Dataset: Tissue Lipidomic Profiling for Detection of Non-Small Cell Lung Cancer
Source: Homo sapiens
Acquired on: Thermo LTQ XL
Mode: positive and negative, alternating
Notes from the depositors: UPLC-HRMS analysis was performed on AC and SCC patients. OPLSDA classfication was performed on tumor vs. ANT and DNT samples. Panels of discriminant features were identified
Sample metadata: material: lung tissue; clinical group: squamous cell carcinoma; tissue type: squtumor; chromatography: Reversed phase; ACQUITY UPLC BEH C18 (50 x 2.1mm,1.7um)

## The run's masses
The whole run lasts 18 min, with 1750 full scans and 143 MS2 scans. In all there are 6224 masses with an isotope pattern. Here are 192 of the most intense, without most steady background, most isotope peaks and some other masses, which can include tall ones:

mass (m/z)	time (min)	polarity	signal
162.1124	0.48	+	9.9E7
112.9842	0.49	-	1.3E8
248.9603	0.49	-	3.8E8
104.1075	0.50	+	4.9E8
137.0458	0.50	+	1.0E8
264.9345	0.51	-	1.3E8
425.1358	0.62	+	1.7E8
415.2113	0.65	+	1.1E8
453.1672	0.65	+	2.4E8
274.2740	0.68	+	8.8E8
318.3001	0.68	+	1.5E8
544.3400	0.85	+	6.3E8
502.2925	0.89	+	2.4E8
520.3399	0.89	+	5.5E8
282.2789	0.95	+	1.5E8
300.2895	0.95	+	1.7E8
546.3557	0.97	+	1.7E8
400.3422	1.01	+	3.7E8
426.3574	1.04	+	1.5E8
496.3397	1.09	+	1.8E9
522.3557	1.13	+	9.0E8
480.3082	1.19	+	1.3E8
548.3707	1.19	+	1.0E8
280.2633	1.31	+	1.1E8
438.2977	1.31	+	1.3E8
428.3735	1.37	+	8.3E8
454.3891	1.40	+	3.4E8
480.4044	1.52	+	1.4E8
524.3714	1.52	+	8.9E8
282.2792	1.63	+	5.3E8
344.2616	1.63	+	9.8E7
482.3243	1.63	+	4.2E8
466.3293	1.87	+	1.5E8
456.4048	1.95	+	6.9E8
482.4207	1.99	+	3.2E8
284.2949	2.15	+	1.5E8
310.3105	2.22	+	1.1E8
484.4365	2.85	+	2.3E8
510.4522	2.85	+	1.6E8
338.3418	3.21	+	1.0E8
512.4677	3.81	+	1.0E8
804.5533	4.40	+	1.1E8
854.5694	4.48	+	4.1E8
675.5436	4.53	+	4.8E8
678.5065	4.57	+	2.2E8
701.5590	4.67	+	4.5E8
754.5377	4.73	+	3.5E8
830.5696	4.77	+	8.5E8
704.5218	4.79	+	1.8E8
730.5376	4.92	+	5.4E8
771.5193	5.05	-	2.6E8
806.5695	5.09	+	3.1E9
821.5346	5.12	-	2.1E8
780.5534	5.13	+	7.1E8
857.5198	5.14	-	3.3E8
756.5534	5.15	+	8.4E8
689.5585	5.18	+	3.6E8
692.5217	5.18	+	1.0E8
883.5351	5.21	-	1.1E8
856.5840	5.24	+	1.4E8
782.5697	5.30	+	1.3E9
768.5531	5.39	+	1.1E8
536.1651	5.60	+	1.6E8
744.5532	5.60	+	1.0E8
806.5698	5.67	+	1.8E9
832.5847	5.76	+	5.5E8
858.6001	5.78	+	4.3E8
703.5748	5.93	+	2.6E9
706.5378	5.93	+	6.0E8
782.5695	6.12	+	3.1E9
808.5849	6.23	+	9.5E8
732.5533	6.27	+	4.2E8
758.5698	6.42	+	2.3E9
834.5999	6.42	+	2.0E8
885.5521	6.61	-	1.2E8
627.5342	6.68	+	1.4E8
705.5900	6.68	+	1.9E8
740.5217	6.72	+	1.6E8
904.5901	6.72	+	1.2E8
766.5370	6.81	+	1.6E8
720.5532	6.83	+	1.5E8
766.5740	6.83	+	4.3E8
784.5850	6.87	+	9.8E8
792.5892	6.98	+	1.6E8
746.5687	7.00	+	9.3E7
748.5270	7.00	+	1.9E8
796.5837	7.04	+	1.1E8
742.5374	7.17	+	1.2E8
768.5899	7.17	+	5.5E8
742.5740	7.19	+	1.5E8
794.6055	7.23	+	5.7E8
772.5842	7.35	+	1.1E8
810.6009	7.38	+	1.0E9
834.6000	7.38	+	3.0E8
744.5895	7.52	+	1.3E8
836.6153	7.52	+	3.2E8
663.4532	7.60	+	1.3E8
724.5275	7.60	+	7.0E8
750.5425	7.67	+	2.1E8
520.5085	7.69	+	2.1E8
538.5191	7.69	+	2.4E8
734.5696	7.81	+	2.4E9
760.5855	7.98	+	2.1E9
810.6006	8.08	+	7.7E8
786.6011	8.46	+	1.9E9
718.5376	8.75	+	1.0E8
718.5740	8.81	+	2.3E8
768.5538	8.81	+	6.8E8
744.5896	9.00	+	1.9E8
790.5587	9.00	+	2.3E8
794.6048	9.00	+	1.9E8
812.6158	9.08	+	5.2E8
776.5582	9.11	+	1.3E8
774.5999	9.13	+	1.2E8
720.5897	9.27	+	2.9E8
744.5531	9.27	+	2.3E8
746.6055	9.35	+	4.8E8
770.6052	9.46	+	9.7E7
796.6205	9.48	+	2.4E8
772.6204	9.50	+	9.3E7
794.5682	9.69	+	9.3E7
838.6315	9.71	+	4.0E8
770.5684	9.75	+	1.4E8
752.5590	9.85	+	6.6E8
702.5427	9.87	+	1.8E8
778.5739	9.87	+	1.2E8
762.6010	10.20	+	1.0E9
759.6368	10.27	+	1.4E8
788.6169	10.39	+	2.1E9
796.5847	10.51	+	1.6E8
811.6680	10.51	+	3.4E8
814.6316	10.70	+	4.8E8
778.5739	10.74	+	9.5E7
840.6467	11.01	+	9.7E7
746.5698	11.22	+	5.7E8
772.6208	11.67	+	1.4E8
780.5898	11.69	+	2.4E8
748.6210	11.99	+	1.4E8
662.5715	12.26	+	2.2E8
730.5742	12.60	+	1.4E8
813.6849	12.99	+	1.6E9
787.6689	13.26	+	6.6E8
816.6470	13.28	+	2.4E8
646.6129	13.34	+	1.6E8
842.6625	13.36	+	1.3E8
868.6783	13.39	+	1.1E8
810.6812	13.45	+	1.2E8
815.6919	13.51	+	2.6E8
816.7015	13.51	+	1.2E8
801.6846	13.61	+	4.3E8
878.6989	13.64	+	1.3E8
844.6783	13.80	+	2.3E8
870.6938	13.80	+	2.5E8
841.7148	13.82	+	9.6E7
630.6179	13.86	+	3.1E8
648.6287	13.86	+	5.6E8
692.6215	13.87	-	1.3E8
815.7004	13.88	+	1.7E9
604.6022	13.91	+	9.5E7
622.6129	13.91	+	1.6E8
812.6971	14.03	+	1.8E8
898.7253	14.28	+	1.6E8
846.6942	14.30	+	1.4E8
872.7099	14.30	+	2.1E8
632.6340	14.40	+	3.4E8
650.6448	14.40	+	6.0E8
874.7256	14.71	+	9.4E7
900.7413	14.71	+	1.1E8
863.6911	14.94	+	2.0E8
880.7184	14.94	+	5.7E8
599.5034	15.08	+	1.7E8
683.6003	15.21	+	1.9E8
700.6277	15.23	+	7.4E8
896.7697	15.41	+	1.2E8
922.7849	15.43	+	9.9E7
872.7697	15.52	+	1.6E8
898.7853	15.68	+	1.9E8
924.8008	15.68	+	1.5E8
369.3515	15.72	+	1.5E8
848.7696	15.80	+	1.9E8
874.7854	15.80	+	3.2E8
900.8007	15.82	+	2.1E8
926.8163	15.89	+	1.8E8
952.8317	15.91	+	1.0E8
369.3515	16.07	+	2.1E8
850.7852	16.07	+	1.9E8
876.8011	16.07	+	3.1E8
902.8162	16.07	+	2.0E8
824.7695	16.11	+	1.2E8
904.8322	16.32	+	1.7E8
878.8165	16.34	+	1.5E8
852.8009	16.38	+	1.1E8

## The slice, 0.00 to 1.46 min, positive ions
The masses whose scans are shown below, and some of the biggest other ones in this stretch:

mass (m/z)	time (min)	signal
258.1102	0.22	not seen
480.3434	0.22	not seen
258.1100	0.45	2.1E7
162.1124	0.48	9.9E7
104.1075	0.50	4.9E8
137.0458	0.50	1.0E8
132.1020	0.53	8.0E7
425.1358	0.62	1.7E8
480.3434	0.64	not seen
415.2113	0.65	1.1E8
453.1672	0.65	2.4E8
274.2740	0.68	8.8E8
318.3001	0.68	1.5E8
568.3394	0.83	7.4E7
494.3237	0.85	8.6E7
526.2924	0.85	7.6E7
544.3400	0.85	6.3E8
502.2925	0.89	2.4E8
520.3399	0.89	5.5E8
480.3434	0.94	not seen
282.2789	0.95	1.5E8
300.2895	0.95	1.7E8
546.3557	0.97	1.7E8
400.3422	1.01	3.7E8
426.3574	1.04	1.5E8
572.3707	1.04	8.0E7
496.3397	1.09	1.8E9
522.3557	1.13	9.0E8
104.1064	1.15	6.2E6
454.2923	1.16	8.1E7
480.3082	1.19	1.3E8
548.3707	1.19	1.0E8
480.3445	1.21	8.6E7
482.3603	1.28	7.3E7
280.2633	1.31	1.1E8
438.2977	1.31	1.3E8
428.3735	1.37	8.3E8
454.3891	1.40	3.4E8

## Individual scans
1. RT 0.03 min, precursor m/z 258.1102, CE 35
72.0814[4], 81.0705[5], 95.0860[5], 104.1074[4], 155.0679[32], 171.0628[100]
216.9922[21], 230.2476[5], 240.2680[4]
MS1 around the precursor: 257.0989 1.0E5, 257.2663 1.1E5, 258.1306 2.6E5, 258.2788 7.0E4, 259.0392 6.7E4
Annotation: Best ion formula, uncertain: C8H21NO6P+. This spectrum alone may not be enough to confirm it. Much of the strong signal is not assigned to this ion. The spectrum may be mixed.

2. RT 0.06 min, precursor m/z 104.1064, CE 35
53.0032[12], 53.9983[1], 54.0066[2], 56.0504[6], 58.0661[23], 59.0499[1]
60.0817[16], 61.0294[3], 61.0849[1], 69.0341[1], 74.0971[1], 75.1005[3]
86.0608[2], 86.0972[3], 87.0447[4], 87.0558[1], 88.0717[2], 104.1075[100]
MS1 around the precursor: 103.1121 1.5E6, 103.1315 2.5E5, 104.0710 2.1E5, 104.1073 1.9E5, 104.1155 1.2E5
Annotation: Best ion formula, uncertain: C5H14NO+. This spectrum alone may not be enough to confirm it. The spectrum may be mixed.

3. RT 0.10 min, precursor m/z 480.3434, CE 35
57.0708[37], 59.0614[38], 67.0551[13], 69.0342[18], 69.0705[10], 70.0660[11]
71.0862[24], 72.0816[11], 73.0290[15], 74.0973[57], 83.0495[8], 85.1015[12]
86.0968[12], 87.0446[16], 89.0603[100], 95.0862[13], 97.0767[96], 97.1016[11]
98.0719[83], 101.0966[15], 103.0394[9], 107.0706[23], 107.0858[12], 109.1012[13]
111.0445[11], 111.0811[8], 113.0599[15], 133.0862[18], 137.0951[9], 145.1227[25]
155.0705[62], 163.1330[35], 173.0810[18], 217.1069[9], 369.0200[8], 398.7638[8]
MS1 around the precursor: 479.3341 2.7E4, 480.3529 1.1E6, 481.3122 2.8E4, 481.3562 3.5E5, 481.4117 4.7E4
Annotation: Low-mass fragments fit 163.1330 C8H19O3+, 155.0705 C8H11O3+, 145.1227 C8H17O2+, 133.0862 C6H13O3+, 113.0599 C6H9O2+, 111.0445 C6H7O2+, 109.1012 C8H13+, 107.0858 C8H11+, 107.0706 C4H11O3+, 103.0394 C4H7O3+, 101.0966 C6H13O+, 97.1016 C7H13+, 89.0603 C4H9O2+, 87.0446 C4H7O2+, 86.0968 C5H12N+, 85.1015 C6H13+, 83.0495 C5H7O+, 73.0290 C3H5O2+, 69.0705 C5H9+. Possible markers: 133.0862 (polyethylene glycol unit), 89.0603 (polyethylene glycol unit).

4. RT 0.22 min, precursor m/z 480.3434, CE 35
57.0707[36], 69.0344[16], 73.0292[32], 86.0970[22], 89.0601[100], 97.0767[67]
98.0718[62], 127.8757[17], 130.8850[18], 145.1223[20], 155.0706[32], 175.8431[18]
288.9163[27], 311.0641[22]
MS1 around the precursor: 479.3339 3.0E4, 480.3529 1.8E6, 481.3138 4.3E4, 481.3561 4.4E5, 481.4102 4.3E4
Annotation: Formula candidates: C26H46N3O5+, score 0.13. Low-mass fragments fit 155.0706 C8H11O3+, 145.1223 C8H17O2+, 97.0767 C5H9N2+, 89.0601 C4H9O2+, 86.0970 C5H12N+. Possible markers: 89.0601 (polyethylene glycol unit), 86.0970 (leucine or isoleucine immonium).

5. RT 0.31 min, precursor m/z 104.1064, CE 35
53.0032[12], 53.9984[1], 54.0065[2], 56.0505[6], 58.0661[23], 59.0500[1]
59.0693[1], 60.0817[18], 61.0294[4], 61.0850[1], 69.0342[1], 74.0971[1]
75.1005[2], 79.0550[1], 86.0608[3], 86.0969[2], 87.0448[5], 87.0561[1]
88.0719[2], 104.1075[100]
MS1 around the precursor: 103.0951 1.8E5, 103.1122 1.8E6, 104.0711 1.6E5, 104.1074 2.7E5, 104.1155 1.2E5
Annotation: The ion is C5H14NO+. This scan alone may not settle the call. The spectrum may be mixed.

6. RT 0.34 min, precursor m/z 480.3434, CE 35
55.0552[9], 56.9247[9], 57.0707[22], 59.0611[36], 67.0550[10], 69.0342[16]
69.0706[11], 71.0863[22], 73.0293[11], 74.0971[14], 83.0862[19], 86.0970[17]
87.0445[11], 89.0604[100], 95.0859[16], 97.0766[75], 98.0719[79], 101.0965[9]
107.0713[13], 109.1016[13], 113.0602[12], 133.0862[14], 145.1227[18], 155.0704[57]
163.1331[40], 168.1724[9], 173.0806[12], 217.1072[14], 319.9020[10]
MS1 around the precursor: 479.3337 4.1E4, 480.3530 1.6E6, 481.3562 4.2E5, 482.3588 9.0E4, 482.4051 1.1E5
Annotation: Low-mass fragments fit 163.1331 C8H19O3+, 155.0704 C8H11O3+, 145.1227 C8H17O2+, 133.0862 C6H13O3+, 113.0602 C6H9O2+, 109.1016 C8H13+, 101.0965 C6H13O+, 97.0766 C5H9N2+, 95.0859 C7H11+, 87.0445 C4H7O2+, 86.0970 C5H12N+, 83.0862 C6H11+, 74.0971 C4H12N+. Possible markers: 86.0970 (leucine or isoleucine immonium).

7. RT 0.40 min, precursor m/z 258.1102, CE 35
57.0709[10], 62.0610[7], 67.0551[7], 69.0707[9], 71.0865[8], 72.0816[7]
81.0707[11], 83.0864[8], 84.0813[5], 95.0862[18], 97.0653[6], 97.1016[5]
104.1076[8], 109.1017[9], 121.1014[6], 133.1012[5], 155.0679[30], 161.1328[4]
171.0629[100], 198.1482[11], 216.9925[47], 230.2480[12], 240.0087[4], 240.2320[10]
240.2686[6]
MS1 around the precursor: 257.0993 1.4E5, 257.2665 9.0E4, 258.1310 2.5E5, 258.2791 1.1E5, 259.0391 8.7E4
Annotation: The ion is C8H21NO6P+. This scan alone may not settle the call. Much of the strong signal is not assigned to this ion.

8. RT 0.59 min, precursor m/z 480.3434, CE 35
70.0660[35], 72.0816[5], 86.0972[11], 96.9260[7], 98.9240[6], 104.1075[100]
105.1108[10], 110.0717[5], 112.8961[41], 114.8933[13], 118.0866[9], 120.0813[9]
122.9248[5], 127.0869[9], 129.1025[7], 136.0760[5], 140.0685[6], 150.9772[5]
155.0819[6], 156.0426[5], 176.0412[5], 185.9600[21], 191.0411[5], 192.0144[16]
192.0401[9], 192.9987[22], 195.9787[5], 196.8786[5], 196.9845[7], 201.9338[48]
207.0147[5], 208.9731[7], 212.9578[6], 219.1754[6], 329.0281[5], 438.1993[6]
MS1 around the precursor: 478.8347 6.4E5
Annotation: Best ion formula, uncertain: C24H51NO6P+. This scan alone may not settle the call.

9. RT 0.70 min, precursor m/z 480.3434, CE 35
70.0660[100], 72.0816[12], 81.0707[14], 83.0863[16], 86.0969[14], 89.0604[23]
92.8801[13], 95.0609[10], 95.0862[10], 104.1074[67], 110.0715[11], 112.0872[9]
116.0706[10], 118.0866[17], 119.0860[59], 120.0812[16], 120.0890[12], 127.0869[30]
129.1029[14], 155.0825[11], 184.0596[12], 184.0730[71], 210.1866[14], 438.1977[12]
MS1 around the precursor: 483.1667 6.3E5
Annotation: Likely the lipid LPC O-16:1 (C24H50NO6P, [M+H]+).
Fragment ions: 184.0730 = C5H15NO4P+ | 155.0825 = C5H16O3P+ | 120.0812 = C8H10N+ | 119.0860 = C9H11+ | 118.0866 = C5H12NO2+ | 116.0706 = C5H10NO2+ | 104.1074 = C5H14NO+ | 95.0862 = C7H11+ | 86.0969 = C5H12N+ | 83.0863 = C6H11+ | 81.0707 = C6H9+ | 72.0816 = C4H10N+ | 70.0660 = C4H8N+

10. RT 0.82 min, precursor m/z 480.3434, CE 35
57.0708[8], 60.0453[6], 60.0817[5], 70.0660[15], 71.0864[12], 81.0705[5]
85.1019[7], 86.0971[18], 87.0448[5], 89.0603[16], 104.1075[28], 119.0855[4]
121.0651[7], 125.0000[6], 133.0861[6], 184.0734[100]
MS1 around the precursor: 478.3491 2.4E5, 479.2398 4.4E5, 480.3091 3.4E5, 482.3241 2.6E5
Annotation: A weak lead: LPC O-16:1, C24H50NO6P, [M+H]+.
Fragment ions: 184.0734 = C5H15NO4P+ | 125.0000 = C2H6O4P+ | 121.0651 = C8H9O+ | 119.0855 = C9H11+ | 104.1075 = C5H14NO+ | 87.0448 = C4H7O2+ | 86.0971 = C5H12N+ | 85.1019 = C6H13+ | 81.0705 = C6H9+ | 71.0864 = C5H11+ | 70.0660 = C4H8N+ | 60.0453 = C2H6NO+

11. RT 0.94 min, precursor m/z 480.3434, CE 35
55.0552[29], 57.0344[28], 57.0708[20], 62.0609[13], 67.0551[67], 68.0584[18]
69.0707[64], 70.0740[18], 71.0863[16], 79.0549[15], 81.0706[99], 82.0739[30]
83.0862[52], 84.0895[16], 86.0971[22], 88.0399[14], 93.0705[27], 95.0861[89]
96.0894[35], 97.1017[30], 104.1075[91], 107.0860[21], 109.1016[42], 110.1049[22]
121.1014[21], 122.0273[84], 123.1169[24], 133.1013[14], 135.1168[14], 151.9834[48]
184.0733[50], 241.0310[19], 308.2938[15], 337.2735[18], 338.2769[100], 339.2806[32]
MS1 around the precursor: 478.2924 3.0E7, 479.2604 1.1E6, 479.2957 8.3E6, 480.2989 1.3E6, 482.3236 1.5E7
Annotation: Likely formula C24H50NO6P ([M+H]+, ion C24H51NO6P+). Class: Glycerophospholipids.
Fragment ions: 337.2735 = C21H37O3+ | 308.2938 = C20H38NO+ | 184.0733 = C5H15NO4P+ | 135.1168 = C10H15+ | 133.1013 = C10H13+ | 123.1169 = C9H15+ | 121.1014 = C9H13+ | 109.1016 = C8H13+ | 107.0860 = C8H11+ | 104.1075 = C5H14NO+ | 97.1017 = C7H13+ | 95.0861 = C7H11+ | 93.0705 = C7H9+ | 88.0399 = C3H6NO2+ | 86.0971 = C5H12N+ | 83.0862 = C6H11+ | 81.0706 = C6H9+ | 79.0549 = C6H7+ | 71.0863 = C5H11+ | 69.0707 = C5H9+ | 67.0551 = C5H7+ | 62.0609 = C2H8NO+ | 57.0708 = C4H9+

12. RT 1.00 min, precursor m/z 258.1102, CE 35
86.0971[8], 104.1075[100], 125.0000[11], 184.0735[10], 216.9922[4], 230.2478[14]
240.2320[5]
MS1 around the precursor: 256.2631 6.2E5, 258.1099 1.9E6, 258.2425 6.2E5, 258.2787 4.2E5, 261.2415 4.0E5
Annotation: Best ion formula, uncertain: C8H21NO6P+. This spectrum alone may not be enough to confirm it.
Fragment ions: 184.0735 = C5H15NO4P+ | 125.0000 = C2H6O4P+ | 104.1075 = C5H14NO+ | 86.0971 = C5H12N+

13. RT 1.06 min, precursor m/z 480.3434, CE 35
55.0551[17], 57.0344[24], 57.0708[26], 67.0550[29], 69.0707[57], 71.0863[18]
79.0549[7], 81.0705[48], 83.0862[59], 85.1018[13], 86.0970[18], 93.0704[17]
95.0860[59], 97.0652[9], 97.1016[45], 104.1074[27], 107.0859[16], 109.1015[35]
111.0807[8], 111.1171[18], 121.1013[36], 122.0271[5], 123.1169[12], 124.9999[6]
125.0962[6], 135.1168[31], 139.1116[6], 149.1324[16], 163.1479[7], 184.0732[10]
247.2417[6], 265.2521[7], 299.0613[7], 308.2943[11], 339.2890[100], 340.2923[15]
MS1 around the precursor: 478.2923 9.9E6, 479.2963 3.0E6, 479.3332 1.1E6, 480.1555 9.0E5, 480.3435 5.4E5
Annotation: Likely the lipid LPE O-19:1 (C24H50NO6P, [M+H]+). The spectrum may be mixed.
Fragment ions: 339.2890 = C21H39O3+ | 308.2943 = C20H38NO+ | 265.2521 = C18H33O+ | 247.2417 = C18H31+ | 184.0732 = C5H15NO4P+ | 163.1479 = C12H19+ | 149.1324 = C11H17+ | 139.1116 = C9H15O+ | 135.1168 = C10H15+ | 125.0962 = C8H13O+ | 124.9999 = C2H6O4P+ | 123.1169 = C9H15+ | 121.1013 = C9H13+ | 111.1171 = C8H15+ | 111.0807 = C7H11O+ | 109.1015 = C8H13+ | 107.0859 = C8H11+ | 104.1074 = C5H14NO+ | 97.1016 = C7H13+ | 97.0652 = C6H9O+ | 95.0860 = C7H11+ | 93.0704 = C7H9+ | 86.0970 = C5H12N+ | 85.1018 = C6H13+ | 83.0862 = C6H11+ | 81.0705 = C6H9+ | 79.0549 = C6H7+ | 71.0863 = C5H11+ | 69.0707 = C5H9+ | 67.0550 = C5H7+ | 57.0708 = C4H9+ | 57.0344 = C3H5O+ | 55.0551 = C4H7+

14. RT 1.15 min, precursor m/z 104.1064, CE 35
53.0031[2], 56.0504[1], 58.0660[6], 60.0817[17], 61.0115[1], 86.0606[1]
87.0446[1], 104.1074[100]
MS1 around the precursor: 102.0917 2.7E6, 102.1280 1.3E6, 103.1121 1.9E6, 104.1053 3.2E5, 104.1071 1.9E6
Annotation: The ion is C5H14NO+. Possibly formed in the source.

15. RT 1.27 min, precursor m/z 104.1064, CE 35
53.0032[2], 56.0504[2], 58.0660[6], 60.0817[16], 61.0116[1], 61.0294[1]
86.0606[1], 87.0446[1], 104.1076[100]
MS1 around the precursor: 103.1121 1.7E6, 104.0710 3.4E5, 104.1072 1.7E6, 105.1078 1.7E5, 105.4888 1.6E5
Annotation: Tentatively Choline, C[N+](C)(C)CCO (C5H14NO, [M]+). This spectrum alone may not be enough to confirm it.
Possible structures for C5H14NO [M]+ (probability): Choline, C[N+](C)(C)CCO, p=0.52 | not listed, p=0.48
Fragment ions: 104.1076 = precursor | 60.0817 = C3H10N+ | 58.0660 = C3H8N+ | 56.0504 = C3H6N+

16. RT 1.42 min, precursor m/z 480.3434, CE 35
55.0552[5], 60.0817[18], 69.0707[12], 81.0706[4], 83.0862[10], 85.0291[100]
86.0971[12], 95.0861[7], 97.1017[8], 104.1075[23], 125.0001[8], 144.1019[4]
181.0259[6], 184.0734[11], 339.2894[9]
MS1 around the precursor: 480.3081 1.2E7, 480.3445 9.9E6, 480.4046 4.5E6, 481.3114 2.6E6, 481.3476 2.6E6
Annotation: Likely formula C24H50NO6P ([M+H]+, ion C24H51NO6P+). Class: Glycerophospholipids. This scan alone may not settle the call. The spectrum may be mixed.
Fragment ions: 339.2894 = C21H39O3+ | 184.0734 = C5H15NO4P+ | 181.0259 = C5H10O5P+ | 144.1019 = C7H14NO2+ | 125.0001 = C2H6O4P+ | 104.1075 = C5H14NO+ | 97.1017 = C7H13+ | 95.0861 = C7H11+ | 86.0971 = C5H12N+ | 85.0291 = C4H5O2+ | 83.0862 = C6H11+ | 81.0706 = C6H9+ | 69.0707 = C5H9+ | 60.0817 = C3H10N+

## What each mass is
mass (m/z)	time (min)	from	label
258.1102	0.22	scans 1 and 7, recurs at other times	tentatively C8H21NO6P+ (the spectrum may be mixed) (not in the survey scan, so doubtful) (perhaps background, or a peak's tail)
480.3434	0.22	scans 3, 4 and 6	unlabelled
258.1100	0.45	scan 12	tentatively C8H21NO6P+
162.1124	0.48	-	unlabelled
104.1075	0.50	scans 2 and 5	tentatively C5H14NO+ (the spectrum may be mixed)
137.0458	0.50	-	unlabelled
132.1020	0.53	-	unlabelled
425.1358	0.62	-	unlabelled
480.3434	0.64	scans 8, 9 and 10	likely LPC O-16:1, C24H50NO6P [M+H]+ (not in the survey scan, so doubtful)
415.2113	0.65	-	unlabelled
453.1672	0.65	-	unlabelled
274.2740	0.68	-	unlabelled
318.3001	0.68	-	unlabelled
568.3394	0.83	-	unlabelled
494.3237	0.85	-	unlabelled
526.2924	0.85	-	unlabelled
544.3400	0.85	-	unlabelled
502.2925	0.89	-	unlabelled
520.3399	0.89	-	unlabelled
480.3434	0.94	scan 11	probably C24H50NO6P [M+H]+ (not in the survey scan, so doubtful)
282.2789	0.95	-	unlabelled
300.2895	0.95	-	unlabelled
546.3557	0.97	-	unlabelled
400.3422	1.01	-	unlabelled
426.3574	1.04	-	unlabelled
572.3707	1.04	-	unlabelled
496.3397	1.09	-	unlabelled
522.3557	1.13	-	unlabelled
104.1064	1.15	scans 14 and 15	tentatively Choline, C5H14NO [M]+
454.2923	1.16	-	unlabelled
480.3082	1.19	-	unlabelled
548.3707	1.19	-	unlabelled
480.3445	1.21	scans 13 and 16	likely LPE O-19:1, C24H50NO6P [M+H]+ (the spectrum may be mixed)
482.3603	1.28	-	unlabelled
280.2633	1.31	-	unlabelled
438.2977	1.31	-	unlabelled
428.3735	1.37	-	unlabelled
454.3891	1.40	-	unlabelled